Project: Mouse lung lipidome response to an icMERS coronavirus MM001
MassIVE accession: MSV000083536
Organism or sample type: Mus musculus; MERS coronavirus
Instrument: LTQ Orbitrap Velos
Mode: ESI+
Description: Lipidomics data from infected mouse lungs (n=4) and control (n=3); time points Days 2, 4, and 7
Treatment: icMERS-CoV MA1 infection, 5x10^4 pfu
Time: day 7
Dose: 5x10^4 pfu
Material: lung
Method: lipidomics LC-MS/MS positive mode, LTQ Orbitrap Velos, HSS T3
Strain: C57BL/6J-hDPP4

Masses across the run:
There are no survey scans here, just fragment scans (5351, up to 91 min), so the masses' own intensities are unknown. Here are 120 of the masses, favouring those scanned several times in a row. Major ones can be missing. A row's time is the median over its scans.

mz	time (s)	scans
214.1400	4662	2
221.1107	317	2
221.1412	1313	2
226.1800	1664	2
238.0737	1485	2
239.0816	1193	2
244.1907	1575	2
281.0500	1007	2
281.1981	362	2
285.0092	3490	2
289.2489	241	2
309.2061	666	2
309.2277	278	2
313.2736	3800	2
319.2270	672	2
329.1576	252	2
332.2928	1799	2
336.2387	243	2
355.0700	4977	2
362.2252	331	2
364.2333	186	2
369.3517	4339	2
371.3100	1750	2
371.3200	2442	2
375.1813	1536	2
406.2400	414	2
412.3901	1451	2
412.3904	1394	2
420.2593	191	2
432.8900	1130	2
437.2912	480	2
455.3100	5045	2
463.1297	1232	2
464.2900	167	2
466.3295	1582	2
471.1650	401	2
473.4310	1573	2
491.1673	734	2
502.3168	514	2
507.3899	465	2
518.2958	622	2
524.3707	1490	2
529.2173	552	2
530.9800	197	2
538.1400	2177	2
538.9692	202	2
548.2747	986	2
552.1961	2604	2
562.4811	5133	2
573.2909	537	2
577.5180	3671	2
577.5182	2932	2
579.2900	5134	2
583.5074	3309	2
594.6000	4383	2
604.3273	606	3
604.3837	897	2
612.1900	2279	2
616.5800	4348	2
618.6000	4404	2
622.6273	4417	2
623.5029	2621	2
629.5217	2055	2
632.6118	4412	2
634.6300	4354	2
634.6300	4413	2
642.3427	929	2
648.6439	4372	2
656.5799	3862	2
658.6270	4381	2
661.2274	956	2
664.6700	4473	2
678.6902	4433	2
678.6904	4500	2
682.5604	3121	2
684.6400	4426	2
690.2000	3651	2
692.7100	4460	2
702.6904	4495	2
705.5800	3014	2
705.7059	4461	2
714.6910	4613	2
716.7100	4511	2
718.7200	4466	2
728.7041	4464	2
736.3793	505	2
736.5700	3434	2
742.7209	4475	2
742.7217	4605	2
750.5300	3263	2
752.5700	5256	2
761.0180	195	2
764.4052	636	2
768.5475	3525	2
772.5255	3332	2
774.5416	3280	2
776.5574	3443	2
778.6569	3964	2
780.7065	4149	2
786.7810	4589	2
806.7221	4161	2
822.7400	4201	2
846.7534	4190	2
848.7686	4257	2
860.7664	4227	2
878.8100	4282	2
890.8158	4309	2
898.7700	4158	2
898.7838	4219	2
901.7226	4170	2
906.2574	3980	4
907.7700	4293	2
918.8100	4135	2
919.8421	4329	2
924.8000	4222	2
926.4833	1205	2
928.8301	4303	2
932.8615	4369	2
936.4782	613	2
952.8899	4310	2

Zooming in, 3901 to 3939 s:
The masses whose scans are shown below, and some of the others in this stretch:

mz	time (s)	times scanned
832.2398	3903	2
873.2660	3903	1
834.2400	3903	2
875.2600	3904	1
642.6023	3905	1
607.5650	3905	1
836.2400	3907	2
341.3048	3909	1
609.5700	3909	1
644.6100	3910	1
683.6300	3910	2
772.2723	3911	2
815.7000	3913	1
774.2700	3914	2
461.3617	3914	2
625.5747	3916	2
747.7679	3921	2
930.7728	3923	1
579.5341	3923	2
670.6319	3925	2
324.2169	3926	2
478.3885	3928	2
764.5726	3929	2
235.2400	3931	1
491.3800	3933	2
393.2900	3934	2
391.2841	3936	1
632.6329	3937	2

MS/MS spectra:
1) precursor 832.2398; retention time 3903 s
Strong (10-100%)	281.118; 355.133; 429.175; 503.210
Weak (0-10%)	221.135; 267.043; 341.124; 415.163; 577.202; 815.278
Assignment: Reads as siloxane background ion. A better scan would help confirm this.

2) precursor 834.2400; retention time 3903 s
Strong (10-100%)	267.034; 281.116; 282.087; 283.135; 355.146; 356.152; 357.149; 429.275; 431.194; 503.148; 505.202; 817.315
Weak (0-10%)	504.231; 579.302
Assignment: Reads as siloxane background ion. A better scan would help confirm this.

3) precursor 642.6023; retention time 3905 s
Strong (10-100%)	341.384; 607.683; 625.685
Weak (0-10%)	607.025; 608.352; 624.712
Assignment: Composition C39H80NO5+; not identified further. Much of the strong signal is not assigned to this ion.

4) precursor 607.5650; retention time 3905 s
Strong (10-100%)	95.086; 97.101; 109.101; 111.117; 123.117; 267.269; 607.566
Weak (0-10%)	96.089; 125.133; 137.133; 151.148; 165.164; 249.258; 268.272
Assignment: Composition C39H75O4+; not identified further.
Annotated peaks: 95.086 C7H11+; 97.101 C7H13+; 109.101 C8H13+; 111.117 C8H15+; 123.117 C9H15+; 125.133 C9H17+; 137.133 C10H17+; 151.148 C11H19+; 249.258 C18H33+; 267.269 C18H35O+; 607.566 C39H75O4+ precursor

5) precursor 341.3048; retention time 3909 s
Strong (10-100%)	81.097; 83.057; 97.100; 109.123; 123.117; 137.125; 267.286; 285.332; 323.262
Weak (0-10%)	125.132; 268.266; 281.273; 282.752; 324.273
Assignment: Ion formula probably C21H41O3+.

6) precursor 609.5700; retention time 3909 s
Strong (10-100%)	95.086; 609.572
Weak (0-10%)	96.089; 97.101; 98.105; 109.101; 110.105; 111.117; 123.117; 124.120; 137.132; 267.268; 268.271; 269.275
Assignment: Low-mass fragments fit 137.132 C10H17+, 123.117 C9H15+, 111.117 C8H15+, 109.101 C8H13+, 97.101 C7H13+, 95.086 C7H11+.

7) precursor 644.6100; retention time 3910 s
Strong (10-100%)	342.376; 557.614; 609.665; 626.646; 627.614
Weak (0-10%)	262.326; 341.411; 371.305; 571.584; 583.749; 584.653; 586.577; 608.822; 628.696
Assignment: Ion formula probably C39H80NO5+. The selected precursor is its M+2 isotope peak.

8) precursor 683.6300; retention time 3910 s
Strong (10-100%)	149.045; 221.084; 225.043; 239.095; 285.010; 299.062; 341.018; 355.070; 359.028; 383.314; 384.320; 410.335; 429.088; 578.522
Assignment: Unassigned.

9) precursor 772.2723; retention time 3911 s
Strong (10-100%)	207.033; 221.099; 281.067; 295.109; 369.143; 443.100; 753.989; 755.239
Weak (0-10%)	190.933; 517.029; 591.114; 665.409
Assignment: Reads as siloxane background ion. A better scan would help confirm this.

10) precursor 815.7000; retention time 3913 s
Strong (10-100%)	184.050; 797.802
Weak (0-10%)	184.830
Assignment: Tentatively the lipid SM 42:0;O3 (C47H97N2O7P, [M+H-H2O]+).

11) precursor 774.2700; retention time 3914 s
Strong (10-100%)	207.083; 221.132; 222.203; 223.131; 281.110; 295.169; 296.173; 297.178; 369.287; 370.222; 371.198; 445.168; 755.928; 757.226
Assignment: Reads as siloxane background ion. A better scan would help confirm this.

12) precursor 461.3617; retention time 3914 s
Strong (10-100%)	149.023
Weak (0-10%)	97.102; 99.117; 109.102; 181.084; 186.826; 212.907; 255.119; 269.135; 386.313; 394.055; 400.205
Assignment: C29H49O4+; most likely C29H48O4 as [M+H]+. No structure assigned.
Possible structures for C29H48O4 [M+H]+ (probability): 1-O-decyl 2-O-undecyl benzene-1,2-dicarboxylate, CCCCCCCCCCCOC(=O)c1ccccc1C(=O)OCCCCCCCCCC (0.25); CCCCCCCCCCCCCCOC(=O)c1ccccc1C(=O)OC(C(C)C)C(C)C (0.04); 2-O-heptan-2-yl 1-O-tetradecyl benzene-1,2-dicarboxylate, CCCCCCCCCCCCCCOC(=O)c1ccccc1C(=O)OC(C)CCCCC (0.03); 1-O-decyl 2-O-(9-methyldecyl) benzene-1,2-dicarboxylate, CCCCCCCCCCOC(=O)c1ccccc1C(=O)OCCCCCCCCC(C)C (0.03); other (0.65)
Annotated peaks: 109.102 C8H13+; 149.023 C8H5O3+

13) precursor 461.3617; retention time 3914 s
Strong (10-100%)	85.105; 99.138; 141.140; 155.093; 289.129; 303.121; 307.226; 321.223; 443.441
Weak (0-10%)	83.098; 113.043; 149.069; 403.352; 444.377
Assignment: Composition C29H49O4+; not identified further. A better scan would help confirm this. Much of the strong signal is not assigned to this ion.

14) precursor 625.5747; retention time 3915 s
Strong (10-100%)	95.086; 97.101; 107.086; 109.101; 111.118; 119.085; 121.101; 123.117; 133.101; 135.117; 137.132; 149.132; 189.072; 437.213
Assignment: Ion formula probably C39H77O5+.
Annotated peaks: 95.086 C7H11+; 97.101 C7H13+; 107.086 C8H11+; 109.101 C8H13+; 111.118 C8H15+; 119.085 C9H11+; 121.101 C9H13+; 123.117 C9H15+; 133.101 C10H13+; 135.117 C10H15+; 137.132 C10H17+; 149.132 C11H17+

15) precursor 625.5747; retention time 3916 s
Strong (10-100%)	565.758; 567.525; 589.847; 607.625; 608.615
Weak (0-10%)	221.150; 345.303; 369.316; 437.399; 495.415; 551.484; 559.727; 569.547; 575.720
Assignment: Ion formula probably C39H77O5+.

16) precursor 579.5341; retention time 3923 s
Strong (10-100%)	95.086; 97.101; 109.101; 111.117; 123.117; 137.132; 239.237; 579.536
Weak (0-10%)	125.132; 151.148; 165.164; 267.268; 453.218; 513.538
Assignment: Ion formula probably C37H71O4+.
Annotated peaks: 95.086 C7H11+; 97.101 C7H13+; 109.101 C8H13+; 111.117 C8H15+; 123.117 C9H15+; 125.132 C9H17+; 137.132 C10H17+; 151.148 C11H19+; 165.164 C12H21+; 239.237 C16H31O+; 267.268 C18H35O+; 579.536 C37H71O4+ precursor

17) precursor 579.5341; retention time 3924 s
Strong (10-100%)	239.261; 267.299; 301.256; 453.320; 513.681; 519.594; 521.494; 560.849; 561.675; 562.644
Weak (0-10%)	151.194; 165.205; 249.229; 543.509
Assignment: Composition C37H71O4+; not identified further. A better scan would help confirm this.

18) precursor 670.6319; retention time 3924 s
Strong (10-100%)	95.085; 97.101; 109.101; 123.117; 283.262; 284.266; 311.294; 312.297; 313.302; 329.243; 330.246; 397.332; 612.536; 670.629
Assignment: Low-mass fragments fit 123.117 C9H15+, 109.101 C8H13+, 97.101 C7H13+, 95.085 C7H11+.

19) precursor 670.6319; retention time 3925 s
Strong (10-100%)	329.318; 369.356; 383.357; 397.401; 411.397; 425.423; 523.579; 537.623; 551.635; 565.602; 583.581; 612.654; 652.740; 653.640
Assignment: Ion formula probably C41H84NO5+.

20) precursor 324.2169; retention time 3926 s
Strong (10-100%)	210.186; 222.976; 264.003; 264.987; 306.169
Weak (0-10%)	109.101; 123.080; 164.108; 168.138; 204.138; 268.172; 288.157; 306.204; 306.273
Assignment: Ion formula probably C18H30NO4+. A better scan would help confirm this.

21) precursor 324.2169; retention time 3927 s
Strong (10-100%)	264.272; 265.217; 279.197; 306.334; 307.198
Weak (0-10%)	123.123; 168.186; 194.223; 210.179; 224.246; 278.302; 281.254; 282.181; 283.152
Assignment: Ion formula probably C18H30NO4+.

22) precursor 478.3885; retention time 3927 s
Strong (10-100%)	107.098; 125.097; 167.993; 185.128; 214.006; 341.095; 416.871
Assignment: Ion formula probably C29H52NO4+.

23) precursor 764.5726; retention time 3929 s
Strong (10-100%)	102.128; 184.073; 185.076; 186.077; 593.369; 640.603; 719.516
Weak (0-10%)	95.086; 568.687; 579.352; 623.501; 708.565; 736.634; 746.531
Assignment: Losses from the precursor: C2H7N to 719.516. Low-mass fragments fit 102.128 C6H16N+.

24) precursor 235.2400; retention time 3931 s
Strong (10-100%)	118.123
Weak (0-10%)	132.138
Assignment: Possibly a dimer of the ion at 118.123. Low-mass fragments fit 118.123 C6H16NO+.

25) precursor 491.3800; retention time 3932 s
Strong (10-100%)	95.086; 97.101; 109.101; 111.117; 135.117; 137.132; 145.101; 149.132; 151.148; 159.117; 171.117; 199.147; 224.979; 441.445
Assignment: Low-mass fragments fit 171.117 C13H15+, 159.117 C12H15+, 151.148 C11H19+, 145.101 C11H13+, 137.132 C10H17+, 135.117 C10H15+, 111.117 C8H15+, 109.101 C8H13+, 97.101 C7H13+, 95.086 C7H11+.

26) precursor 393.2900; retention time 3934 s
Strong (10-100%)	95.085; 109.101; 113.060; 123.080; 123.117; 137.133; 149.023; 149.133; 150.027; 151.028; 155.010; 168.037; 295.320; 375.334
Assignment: Low-mass fragments fit 149.133 C11H17+, 137.133 C10H17+, 123.117 C9H15+, 109.101 C8H13+, 95.085 C7H11+.

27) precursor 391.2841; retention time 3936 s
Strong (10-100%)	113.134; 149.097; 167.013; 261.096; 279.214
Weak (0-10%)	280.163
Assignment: Ion formula probably C24H39O4+. Much of the strong signal is not assigned to this ion.

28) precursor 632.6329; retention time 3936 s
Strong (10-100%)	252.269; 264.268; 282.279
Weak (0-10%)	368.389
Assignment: Level 3: Cer 18:1;O2/24:0 | C42H83NO3 | [M+H-H2O]+. Double-bond positions are not determined.
Annotated peaks: 252.269 C17H34N+; 264.268 C18H34N+; 282.279 C18H36NO+

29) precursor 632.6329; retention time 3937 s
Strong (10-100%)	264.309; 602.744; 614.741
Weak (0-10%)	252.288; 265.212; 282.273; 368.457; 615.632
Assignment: Composition C42H82NO2+; not identified further. A better scan would help confirm this. Much of the strong signal is not assigned to this ion.

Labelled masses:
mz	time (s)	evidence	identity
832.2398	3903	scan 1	probably a siloxane background ion
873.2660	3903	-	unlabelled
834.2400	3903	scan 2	probably a siloxane background ion
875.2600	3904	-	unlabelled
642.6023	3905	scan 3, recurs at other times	probably C39H80NO5+ (the spectrum may be mixed) (perhaps background, or a peak's tail)
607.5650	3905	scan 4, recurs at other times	C39H75O4+ (perhaps background, or a peak's tail)
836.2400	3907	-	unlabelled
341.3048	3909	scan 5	tentatively C21H41O3+
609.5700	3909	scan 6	unlabelled
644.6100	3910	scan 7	perhaps an isotope peak of C39H80NO5+
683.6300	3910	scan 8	unlabelled
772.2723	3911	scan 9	probably a siloxane background ion
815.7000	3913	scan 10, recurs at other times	tentatively SM 42:0;O3, C47H97N2O7P [M+H-H2O]+ (perhaps background, or a peak's tail)
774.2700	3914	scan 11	probably a siloxane background ion
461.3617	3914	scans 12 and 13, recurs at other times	probably C29H48O4 [M+H]+ (perhaps background, or a peak's tail)
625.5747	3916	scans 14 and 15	tentatively C39H77O5+
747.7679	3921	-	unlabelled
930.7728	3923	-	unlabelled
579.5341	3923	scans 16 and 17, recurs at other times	tentatively C37H71O4+ (perhaps background, or a peak's tail)
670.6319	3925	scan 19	tentatively C41H84NO5+
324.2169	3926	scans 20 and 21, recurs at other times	tentatively C18H30NO4+ (perhaps background, or a peak's tail)
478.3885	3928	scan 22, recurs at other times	tentatively C29H52NO4+ (perhaps background, or a peak's tail)
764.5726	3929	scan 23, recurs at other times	unlabelled (perhaps background, or a peak's tail)
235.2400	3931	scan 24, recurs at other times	unlabelled (perhaps background, or a peak's tail)
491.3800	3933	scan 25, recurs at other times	unlabelled (perhaps background, or a peak's tail)
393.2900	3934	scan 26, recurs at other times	unlabelled (perhaps background, or a peak's tail)
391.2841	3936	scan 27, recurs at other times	tentatively C24H39O4+ (the spectrum may be mixed) (perhaps background, or a peak's tail)
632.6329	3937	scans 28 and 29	Cer 18:1;O2/24:0, C42H83NO3 [M+H-H2O]+